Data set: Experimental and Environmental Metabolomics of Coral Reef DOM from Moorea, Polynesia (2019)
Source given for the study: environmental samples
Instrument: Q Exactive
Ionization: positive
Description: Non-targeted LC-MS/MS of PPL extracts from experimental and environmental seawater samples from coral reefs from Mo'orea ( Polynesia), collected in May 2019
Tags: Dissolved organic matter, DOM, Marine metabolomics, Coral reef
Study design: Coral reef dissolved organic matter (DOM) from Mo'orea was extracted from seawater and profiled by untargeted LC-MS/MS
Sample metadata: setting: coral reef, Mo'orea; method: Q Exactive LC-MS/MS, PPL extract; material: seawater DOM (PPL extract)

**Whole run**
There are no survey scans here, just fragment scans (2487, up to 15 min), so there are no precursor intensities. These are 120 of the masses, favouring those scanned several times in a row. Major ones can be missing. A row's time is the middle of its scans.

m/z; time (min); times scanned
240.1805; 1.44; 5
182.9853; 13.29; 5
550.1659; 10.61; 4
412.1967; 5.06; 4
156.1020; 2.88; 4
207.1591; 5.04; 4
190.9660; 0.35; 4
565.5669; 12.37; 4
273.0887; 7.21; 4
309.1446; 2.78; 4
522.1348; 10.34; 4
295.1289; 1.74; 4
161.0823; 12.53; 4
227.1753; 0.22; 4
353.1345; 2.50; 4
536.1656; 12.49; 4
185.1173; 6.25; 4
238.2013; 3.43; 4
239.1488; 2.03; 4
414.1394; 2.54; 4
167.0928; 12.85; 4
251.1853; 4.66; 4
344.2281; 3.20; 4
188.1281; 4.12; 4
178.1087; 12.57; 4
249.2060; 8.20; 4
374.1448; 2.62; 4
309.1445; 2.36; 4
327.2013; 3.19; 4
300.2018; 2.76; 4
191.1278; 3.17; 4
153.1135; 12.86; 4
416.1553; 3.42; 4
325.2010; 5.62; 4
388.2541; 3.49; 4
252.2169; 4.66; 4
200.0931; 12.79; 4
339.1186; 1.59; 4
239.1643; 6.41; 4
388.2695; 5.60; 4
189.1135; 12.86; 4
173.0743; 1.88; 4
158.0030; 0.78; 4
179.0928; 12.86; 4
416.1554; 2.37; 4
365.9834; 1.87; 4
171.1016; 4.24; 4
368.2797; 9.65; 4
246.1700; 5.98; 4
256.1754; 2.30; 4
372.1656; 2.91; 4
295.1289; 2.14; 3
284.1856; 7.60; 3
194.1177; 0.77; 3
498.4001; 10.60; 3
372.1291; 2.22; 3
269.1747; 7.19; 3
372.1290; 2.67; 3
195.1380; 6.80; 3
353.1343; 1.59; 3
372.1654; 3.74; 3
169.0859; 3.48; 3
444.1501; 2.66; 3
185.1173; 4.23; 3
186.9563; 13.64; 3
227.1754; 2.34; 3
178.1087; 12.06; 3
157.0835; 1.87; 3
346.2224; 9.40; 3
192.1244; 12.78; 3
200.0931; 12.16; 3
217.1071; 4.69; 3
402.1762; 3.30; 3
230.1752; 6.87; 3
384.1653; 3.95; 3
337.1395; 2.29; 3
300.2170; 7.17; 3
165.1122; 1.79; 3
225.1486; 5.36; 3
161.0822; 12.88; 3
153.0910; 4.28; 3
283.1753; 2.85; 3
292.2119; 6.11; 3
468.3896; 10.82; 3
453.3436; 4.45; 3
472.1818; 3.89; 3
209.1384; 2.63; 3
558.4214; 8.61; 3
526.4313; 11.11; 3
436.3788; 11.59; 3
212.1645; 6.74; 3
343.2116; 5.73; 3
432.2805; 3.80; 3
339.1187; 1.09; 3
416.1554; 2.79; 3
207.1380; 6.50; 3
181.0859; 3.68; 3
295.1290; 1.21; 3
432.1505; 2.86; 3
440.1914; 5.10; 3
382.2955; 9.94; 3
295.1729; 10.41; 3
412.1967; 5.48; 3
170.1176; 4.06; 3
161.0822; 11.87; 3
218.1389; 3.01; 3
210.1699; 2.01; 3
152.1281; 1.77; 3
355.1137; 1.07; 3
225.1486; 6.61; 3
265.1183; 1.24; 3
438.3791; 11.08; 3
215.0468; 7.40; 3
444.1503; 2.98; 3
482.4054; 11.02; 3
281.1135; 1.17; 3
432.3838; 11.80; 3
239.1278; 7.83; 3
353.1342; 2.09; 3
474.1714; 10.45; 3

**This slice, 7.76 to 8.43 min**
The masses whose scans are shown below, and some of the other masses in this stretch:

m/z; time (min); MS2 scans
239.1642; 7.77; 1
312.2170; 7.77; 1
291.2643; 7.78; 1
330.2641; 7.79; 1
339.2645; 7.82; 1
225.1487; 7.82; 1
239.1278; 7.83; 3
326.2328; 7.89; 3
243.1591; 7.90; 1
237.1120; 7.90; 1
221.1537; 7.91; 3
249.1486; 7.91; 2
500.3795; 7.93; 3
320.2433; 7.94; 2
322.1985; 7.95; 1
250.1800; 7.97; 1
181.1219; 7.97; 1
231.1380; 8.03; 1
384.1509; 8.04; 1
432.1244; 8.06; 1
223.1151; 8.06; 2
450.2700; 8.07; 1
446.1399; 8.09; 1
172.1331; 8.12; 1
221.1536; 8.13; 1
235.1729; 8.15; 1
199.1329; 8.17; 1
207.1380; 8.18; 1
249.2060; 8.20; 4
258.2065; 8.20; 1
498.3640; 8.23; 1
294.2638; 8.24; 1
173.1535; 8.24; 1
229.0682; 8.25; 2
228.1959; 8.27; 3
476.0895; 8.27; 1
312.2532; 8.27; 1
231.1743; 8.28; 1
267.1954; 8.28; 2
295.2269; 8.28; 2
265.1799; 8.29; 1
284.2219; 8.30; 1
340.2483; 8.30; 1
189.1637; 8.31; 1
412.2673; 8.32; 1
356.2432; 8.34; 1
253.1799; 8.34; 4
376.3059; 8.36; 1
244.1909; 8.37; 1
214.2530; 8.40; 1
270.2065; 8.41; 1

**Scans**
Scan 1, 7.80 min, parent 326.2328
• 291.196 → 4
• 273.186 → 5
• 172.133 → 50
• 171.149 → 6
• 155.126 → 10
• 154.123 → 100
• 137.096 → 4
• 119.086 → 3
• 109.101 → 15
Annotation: C18H32NO4+; most likely C18H31NO4 as [M+H]+. No structure assigned. (p = 0.87).
Peaks:
  109.101 C8H13+
  154.123 C9H16NO+
  172.133 C9H18NO2+
  273.186 C18H25O2+
  291.196 C18H27O3+

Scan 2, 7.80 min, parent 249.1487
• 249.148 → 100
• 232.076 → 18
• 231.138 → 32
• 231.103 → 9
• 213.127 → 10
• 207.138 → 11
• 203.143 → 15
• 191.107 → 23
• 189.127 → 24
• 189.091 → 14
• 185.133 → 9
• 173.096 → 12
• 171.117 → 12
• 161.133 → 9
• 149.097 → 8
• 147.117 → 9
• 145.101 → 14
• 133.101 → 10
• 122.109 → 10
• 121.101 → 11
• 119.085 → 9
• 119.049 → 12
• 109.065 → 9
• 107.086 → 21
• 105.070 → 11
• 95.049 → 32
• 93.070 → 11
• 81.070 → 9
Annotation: Composition C15H21O3+; not identified further. (p = 1.00).
Peaks:
  81.070 C6H9+
  93.070 C7H9+
  95.049 C6H7O+
  105.070 C8H9+
  107.086 C8H11+
  109.065 C7H9O+
  119.049 C8H7O+
  119.085 C9H11+
  121.101 C9H13+
  133.101 C10H13+
  145.101 C11H13+
  147.117 C11H15+
  149.097 C10H13O+
  161.133 C12H17+
  171.117 C13H15+
  173.096 C12H13O+
  185.133 C14H17+
  189.091 C12H13O2+
  189.127 C13H17O+
  191.107 C12H15O2+
  203.143 C14H19O+
  207.138 C13H19O2+
  213.127 C15H17O+
  231.138 C15H19O2+
  249.148 C15H21O3+ (precursor)

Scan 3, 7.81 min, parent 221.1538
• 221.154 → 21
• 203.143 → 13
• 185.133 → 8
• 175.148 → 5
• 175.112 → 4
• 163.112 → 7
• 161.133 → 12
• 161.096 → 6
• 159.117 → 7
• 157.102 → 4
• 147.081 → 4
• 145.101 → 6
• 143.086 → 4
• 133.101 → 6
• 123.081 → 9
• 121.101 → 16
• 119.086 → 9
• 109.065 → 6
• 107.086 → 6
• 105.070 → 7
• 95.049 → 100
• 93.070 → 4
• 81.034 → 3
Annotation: Composition C14H21O2+; not identified further. (p = 1.00).
Peaks:
  95.049 C6H7O+
  105.070 C8H9+
  107.086 C8H11+
  109.065 C7H9O+
  119.086 C9H11+
  121.101 C9H13+
  123.081 C8H11O+
  133.101 C10H13+
  145.101 C11H13+
  159.117 C12H15+
  161.096 C11H13O+
  161.133 C12H17+
  163.112 C11H15O+
  175.112 C12H15O+
  175.148 C13H19+
  185.133 C14H17+
  203.143 C14H19O+
  221.154 C14H21O2+ (precursor)

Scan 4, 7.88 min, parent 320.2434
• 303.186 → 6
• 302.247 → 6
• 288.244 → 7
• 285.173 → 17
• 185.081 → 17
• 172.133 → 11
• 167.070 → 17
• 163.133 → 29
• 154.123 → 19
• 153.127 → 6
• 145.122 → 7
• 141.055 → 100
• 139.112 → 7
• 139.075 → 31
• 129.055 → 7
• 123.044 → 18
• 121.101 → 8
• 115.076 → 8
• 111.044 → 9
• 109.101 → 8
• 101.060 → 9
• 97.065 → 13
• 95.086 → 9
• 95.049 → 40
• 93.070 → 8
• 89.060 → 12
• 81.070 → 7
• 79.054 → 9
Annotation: Composition C16H34NO5+; not identified further. This ion alone may not settle the call. (p = 0.93).
Peaks:
  79.054 C6H7+
  81.070 C6H9+
  89.060 C4H9O2+
  93.070 C7H9+
  95.049 C6H7O+
  95.086 C7H11+
  97.065 C6H9O+
  101.060 C5H9O2+
  109.101 C8H13+
  111.044 C6H7O2+
  115.076 C6H11O2+
  121.101 C9H13+
  123.044 C7H7O2+
  129.055 C6H9O3+
  139.075 C8H11O2+
  139.112 C9H15O+
  141.055 C7H9O3+
  145.122 C8H17O2+
  153.127 C10H17O+
  154.123 C9H16NO+
  163.133 C8H19O3+
  167.070 C9H11O3+
  172.133 C9H18NO2+

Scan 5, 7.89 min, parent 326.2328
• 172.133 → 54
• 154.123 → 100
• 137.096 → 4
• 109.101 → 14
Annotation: Composition C18H32NO4+; not identified further. (p = 1.00).
Peaks:
  109.101 C8H13+
  154.123 C9H16NO+
  172.133 C9H18NO2+

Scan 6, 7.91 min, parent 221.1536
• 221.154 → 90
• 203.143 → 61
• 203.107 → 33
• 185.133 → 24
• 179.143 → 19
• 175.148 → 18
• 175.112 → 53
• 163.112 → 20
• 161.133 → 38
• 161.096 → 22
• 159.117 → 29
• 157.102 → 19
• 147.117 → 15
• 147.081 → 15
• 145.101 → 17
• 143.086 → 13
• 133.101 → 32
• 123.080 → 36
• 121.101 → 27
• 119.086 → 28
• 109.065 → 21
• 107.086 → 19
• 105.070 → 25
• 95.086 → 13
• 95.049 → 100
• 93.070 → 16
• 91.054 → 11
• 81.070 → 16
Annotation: Composition C14H21O2+; not identified further. (p = 1.00).
Peaks:
  81.070 C6H9+
  91.054 C7H7+
  93.070 C7H9+
  95.049 C6H7O+
  95.086 C7H11+
  105.070 C8H9+
  107.086 C8H11+
  109.065 C7H9O+
  119.086 C9H11+
  121.101 C9H13+
  123.080 C8H11O+
  133.101 C10H13+
  143.086 C11H11+
  145.101 C11H13+
  147.081 C10H11O+
  147.117 C11H15+
  157.102 C12H13+
  159.117 C12H15+
  161.096 C11H13O+
  161.133 C12H17+
  163.112 C11H15O+
  175.112 C12H15O+
  175.148 C13H19+
  179.143 C12H19O+
  185.133 C14H17+
  203.143 C14H19O+
  221.154 C14H21O2+ (precursor)

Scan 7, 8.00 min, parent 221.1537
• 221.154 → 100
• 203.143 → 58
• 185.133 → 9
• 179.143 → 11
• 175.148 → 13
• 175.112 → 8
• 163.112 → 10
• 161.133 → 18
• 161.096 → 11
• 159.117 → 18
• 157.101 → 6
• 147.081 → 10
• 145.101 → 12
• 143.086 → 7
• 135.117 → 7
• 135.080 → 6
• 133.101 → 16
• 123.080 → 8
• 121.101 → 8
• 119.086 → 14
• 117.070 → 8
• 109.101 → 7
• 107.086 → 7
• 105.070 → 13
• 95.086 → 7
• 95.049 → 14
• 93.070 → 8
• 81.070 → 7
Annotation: Composition C14H21O2+; not identified further. (p = 0.99).
Peaks:
  81.070 C6H9+
  93.070 C7H9+
  95.049 C6H7O+
  95.086 C7H11+
  105.070 C8H9+
  107.086 C8H11+
  109.101 C8H13+
  117.070 C9H9+
  119.086 C9H11+
  121.101 C9H13+
  123.080 C8H11O+
  133.101 C10H13+
  135.080 C9H11O+
  135.117 C10H15+
  143.086 C11H11+
  145.101 C11H13+
  147.081 C10H11O+
  157.101 C12H13+
  159.117 C12H15+
  161.096 C11H13O+
  161.133 C12H17+
  163.112 C11H15O+
  175.112 C12H15O+
  175.148 C13H19+
  179.143 C12H19O+
  185.133 C14H17+
  203.143 C14H19O+
  221.154 C14H21O2+ (precursor)

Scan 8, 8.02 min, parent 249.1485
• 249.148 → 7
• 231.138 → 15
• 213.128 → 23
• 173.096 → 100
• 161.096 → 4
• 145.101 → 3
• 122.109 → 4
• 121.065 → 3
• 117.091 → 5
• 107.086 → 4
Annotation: Composition C15H21O3+; not identified further. (p = 1.00).
Peaks:
  117.091 C6H13O2+
  173.096 C12H13O+
  213.128 C15H17O+
  231.138 C15H19O2+
  249.148 C15H21O3+ (precursor)

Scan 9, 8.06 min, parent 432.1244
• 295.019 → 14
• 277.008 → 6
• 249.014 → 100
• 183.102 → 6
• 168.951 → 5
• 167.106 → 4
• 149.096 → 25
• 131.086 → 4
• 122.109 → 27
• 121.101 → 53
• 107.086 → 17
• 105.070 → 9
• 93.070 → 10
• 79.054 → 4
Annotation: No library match. No confident formula. By mass alone: 149.096 C10H13O+, 121.101 C9H13+, 107.086 C8H11+, 105.070 C8H9+, 93.070 C7H9+.

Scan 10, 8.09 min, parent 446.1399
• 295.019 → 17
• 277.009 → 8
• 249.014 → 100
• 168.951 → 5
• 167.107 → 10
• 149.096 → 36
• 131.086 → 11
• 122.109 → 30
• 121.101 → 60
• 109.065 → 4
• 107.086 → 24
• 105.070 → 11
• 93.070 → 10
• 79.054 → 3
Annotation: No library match. No confident formula. By mass alone: 167.107 C10H15O2+, 149.096 C10H13O+, 131.086 C10H11+, 121.101 C9H13+, 107.086 C8H11+, 105.070 C8H9+, 93.070 C7H9+.

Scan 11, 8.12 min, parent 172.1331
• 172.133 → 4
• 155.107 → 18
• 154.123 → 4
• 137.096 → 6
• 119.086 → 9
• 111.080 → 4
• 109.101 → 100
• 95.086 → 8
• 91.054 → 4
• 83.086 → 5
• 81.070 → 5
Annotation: Composition C9H18NO2+; not identified further. (p = 1.00).
Peaks:
  81.070 C6H9+
  83.086 C6H11+
  95.086 C7H11+
  109.101 C8H13+
  111.080 C7H11O+
  119.086 C9H11+
  137.096 C9H13O+
  155.107 C9H15O2+
  172.133 C9H18NO2+ (precursor)

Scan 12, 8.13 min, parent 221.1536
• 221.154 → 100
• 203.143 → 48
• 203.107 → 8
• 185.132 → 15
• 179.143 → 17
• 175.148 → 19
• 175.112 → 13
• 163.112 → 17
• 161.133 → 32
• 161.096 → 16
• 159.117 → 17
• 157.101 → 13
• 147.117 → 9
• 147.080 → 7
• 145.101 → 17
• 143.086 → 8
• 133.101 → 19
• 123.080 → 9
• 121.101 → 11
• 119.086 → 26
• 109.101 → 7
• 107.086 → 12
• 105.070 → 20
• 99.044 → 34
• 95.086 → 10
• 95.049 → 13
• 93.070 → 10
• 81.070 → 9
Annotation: Composition C14H21O2+; not identified further. (p = 0.99).
Peaks:
  81.070 C6H9+
  93.070 C7H9+
  95.049 C6H7O+
  95.086 C7H11+
  99.044 C5H7O2+
  105.070 C8H9+
  107.086 C8H11+
  109.101 C8H13+
  119.086 C9H11+
  121.101 C9H13+
  123.080 C8H11O+
  133.101 C10H13+
  143.086 C11H11+
  145.101 C11H13+
  147.080 C10H11O+
  147.117 C11H15+
  157.101 C12H13+
  159.117 C12H15+
  161.096 C11H13O+
  161.133 C12H17+
  163.112 C11H15O+
  175.112 C12H15O+
  175.148 C13H19+
  179.143 C12H19O+
  185.132 C14H17+
  203.143 C14H19O+
  221.154 C14H21O2+ (precursor)

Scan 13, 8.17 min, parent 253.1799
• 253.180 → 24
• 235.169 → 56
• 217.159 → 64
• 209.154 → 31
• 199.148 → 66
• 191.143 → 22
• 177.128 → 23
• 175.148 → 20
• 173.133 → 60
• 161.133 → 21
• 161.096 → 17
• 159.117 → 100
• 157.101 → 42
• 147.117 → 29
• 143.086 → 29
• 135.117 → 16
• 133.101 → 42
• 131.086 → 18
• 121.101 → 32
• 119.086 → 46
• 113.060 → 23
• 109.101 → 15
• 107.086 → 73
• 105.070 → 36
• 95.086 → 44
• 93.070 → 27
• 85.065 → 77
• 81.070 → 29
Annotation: Composition C15H25O3+; not identified further. (p = 1.00).
Peaks:
  81.070 C6H9+
  85.065 C5H9O+
  93.070 C7H9+
  95.086 C7H11+
  105.070 C8H9+
  107.086 C8H11+
  109.101 C8H13+
  113.060 C6H9O2+
  119.086 C9H11+
  121.101 C9H13+
  131.086 C10H11+
  133.101 C10H13+
  135.117 C10H15+
  147.117 C11H15+
  157.101 C12H13+
  159.117 C12H15+
  161.133 C12H17+
  173.133 C13H17+
  175.148 C13H19+
  177.128 C12H17O+
  191.143 C13H19O+
  199.148 C15H19+
  209.154 C13H21O2+
  217.159 C15H21O+
  235.169 C15H23O2+
  253.180 C15H25O3+ (precursor)

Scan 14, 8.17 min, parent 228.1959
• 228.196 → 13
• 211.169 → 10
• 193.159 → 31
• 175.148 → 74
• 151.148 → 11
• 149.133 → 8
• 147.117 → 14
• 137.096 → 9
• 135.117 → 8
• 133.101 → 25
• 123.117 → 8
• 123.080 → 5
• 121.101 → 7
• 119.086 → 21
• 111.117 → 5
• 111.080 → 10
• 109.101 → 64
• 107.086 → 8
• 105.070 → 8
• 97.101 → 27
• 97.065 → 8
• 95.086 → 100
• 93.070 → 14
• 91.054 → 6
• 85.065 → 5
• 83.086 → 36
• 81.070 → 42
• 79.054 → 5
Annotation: Composition C13H26NO2+; not identified further. (p = 1.00). Likely class: Fatty Acyls.
Peaks:
  79.054 C6H7+
  81.070 C6H9+
  83.086 C6H11+
  85.065 C5H9O+
  91.054 C7H7+
  93.070 C7H9+
  95.086 C7H11+
  97.065 C6H9O+
  97.101 C7H13+
  105.070 C8H9+
  107.086 C8H11+
  109.101 C8H13+
  111.080 C7H11O+
  111.117 C8H15+
  119.086 C9H11+
  121.101 C9H13+
  123.080 C8H11O+
  123.117 C9H15+
  133.101 C10H13+
  135.117 C10H15+
  147.117 C11H15+
  149.133 C11H17+
  151.148 C11H19+
  175.148 C13H19+
  193.159 C13H21O+
  211.169 C13H23O2+
  228.196 C13H26NO2+ (precursor)

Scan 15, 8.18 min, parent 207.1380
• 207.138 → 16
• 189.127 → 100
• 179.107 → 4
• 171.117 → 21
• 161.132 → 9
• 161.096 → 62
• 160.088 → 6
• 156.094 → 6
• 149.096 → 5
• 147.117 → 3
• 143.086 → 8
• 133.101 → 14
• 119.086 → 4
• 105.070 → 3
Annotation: C13H19O2+; most likely C13H18O2 as [M+H]+. No structure assigned. (p = 0.87).
Peaks:
  119.086 C9H11+
  133.101 C10H13+
  143.086 C11H11+
  149.096 C10H13O+
  161.096 C11H13O+
  161.132 C12H17+
  171.117 C13H15+
  189.127 C13H17O+
  207.138 C13H19O2+ (precursor)

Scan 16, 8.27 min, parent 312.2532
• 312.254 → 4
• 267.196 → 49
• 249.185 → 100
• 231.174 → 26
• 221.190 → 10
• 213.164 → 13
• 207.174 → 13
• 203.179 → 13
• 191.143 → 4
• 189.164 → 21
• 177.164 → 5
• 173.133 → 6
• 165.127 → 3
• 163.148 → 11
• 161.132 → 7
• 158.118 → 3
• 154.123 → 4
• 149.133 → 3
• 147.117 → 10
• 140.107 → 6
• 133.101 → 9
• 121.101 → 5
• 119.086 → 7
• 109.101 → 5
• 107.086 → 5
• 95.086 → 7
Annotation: C18H34NO3+; most likely C18H30O3 as [M+NH4]+. No structure assigned. (p = 0.88).
Peaks:
  95.086 C7H11+
  107.086 C8H11+
  109.101 C8H13+
  119.086 C9H11+
  121.101 C9H13+
  133.101 C10H13+
  147.117 C11H15+
  154.123 C9H16NO+
  161.132 C12H17+
  163.148 C12H19+
  177.164 C13H21+
  203.179 C15H23+
  207.174 C14H23O+
  213.164 C16H21+
  221.190 C15H25O+
  231.174 C16H23O+
  249.185 C16H25O2+
  267.196 C16H27O3+
  312.254 C18H34NO3+ (precursor)

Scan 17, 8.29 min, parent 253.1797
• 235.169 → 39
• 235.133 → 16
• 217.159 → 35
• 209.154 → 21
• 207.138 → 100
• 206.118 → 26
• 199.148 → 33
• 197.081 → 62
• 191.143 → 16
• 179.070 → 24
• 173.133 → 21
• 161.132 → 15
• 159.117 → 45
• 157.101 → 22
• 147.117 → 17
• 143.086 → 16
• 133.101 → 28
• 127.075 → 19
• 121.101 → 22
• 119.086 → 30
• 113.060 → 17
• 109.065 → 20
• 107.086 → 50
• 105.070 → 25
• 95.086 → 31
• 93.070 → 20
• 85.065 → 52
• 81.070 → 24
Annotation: C15H25O3+; most likely C15H24O3 as [M+H]+. No structure assigned. (p = 0.83).
Peaks:
  81.070 C6H9+
  85.065 C5H9O+
  93.070 C7H9+
  95.086 C7H11+
  105.070 C8H9+
  107.086 C8H11+
  109.065 C7H9O+
  113.060 C6H9O2+
  119.086 C9H11+
  121.101 C9H13+
  127.075 C7H11O2+
  133.101 C10H13+
  147.117 C11H15+
  157.101 C12H13+
  159.117 C12H15+
  161.132 C12H17+
  173.133 C13H17+
  191.143 C13H19O+
  199.148 C15H19+
  207.138 C13H19O2+
  209.154 C13H21O2+
  217.159 C15H21O+
  235.169 C15H23O2+

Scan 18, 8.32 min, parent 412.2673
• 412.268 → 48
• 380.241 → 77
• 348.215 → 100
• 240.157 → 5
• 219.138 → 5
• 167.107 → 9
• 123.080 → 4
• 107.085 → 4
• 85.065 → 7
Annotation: Ion formula probably C20H39NNaO6+. This ion alone may not settle the call. (p = 0.61).
Peaks:
  85.065 C5H9O+
  167.107 C10H15O2+
  219.138 C14H19O2+
  240.157 C11H23NNaO3+
  380.241 C19H35NNaO5+
  412.268 C20H39NNaO6+ (precursor)

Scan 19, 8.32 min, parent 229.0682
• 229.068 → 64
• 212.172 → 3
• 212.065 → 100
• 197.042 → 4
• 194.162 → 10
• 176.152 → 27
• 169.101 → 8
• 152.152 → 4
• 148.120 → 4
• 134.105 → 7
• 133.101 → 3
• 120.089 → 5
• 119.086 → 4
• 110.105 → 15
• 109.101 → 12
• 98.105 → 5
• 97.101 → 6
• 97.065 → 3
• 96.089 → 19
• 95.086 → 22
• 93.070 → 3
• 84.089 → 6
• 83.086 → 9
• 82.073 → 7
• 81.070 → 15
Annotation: Ion formula probably C14H13OS+. (p = 0.65).
Peaks:
  81.070 C6H9+
  169.101 C13H13+
  197.042 C13H9S+
  212.065 C14H12S+•
  229.068 C14H13OS+ (precursor)

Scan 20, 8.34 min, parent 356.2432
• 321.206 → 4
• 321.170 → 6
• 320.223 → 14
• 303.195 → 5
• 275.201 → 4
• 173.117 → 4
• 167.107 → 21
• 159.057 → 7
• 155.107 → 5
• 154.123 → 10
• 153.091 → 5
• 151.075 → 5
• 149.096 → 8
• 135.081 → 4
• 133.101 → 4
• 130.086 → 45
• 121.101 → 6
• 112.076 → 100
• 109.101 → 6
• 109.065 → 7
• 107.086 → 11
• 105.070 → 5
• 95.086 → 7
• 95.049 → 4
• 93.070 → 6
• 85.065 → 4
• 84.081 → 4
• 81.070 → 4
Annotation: C19H34NO5+; most likely C19H33NO5 as [M+H]+. No structure assigned. (p = 0.86).
Peaks:
  84.081 C5H10N+
  85.065 C5H9O+
  93.070 C7H9+
  95.086 C7H11+
  105.070 C8H9+
  107.086 C8H11+
  109.065 C7H9O+
  109.101 C8H13+
  112.076 C6H10NO+
  121.101 C9H13+
  130.086 C6H12NO2+
  133.101 C10H13+
  149.096 C10H13O+
  151.075 C9H11O2+
  153.091 C9H13O2+
  154.123 C9H16NO+
  155.107 C9H15O2+
  167.107 C10H15O2+
  173.117 C9H17O3+
  275.201 C18H27O2+
  303.195 C19H27O3+
  320.223 C19H30NO3+
  321.206 C19H29O4+

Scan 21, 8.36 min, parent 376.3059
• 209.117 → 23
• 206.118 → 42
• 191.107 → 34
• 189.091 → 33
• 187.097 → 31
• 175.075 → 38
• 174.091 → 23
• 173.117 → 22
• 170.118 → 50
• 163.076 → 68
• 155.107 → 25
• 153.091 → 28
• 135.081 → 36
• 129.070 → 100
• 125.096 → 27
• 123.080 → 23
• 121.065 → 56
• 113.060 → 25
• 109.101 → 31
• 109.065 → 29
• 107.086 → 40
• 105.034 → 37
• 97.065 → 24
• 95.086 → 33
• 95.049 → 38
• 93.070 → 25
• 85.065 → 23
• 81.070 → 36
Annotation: Ion formula probably C20H42NO5+. This scan alone may not settle the call. (p = 0.79).
Peaks:
  81.070 C6H9+
  85.065 C5H9O+
  93.070 C7H9+
  95.049 C6H7O+
  95.086 C7H11+
  97.065 C6H9O+
  105.034 C7H5O+
  107.086 C8H11+
  109.065 C7H9O+
  109.101 C8H13+
  113.060 C6H9O2+
  121.065 C8H9O+
  123.080 C8H11O+
  125.096 C8H13O+
  129.070 C10H9+
  135.081 C9H11O+
  153.091 C9H13O2+
  155.107 C9H15O2+
  163.076 C10H11O2+
  170.118 C9H16NO2+
  173.117 C9H17O3+
  187.097 C9H15O4+
  191.107 C12H15O2+

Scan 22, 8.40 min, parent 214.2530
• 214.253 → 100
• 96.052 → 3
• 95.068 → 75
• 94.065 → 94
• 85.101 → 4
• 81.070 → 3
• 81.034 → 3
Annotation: Composition C14H32N+; not identified further.

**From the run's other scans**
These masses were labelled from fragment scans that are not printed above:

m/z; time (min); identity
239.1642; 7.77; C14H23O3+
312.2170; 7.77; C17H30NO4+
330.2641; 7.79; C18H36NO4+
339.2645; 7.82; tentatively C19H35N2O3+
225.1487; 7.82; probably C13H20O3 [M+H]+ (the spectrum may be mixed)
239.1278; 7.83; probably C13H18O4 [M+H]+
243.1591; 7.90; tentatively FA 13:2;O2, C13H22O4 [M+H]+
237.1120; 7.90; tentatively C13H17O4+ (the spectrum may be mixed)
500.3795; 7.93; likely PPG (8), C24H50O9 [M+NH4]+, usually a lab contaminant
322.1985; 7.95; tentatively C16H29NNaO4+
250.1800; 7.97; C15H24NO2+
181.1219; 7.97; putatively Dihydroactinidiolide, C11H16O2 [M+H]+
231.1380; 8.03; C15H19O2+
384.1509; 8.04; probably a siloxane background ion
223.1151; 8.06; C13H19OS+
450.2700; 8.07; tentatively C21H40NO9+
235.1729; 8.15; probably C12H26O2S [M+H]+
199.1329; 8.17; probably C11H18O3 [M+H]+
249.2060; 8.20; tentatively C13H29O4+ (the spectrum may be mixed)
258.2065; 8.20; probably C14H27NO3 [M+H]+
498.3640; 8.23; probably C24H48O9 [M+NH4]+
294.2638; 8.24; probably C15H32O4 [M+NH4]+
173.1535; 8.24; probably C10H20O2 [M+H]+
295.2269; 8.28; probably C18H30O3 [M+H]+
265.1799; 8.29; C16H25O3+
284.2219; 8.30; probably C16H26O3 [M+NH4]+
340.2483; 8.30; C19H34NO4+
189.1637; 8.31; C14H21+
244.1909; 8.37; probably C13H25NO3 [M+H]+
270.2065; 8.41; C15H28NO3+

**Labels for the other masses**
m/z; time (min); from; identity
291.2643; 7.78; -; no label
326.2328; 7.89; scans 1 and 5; probably C18H31NO4 [M+H]+
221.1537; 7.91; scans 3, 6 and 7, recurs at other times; C14H21O2+ (perhaps background, or a peak's tail)
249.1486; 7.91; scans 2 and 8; C15H21O3+
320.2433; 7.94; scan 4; probably C16H34NO5+
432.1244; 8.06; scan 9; no label
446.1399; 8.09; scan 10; no label
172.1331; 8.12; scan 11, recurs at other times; C9H18NO2+ (perhaps background, or a peak's tail)
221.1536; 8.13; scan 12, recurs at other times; C14H21O2+ (perhaps background, or a peak's tail)
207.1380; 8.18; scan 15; probably C13H18O2 [M+H]+
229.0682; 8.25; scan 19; tentatively C14H13OS+
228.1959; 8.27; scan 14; C13H26NO2+
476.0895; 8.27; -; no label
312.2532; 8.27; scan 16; probably C18H30O3 [M+NH4]+
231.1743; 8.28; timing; probably [M+H-2H2O]+ of the molecule that gives 284.2219 (C16H26O3)
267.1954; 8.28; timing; probably [M+H]+ of the molecule that gives 284.2219 (C16H26O3)
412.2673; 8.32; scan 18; tentatively C20H39NNaO6+
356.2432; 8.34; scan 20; probably C19H33NO5 [M+H]+
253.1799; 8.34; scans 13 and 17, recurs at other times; probably C15H24O3 [M+H]+ (perhaps background, or a peak's tail)
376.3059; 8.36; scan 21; tentatively C20H42NO5+
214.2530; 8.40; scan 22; probably C14H32N+

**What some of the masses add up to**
- At 8.30 min, 3 masses probably come from one molecule, C16H26O3: 284.2219 [M+NH4]+, 267.1954 [M+H]+ and 231.1743 [M+H-2H2O]+.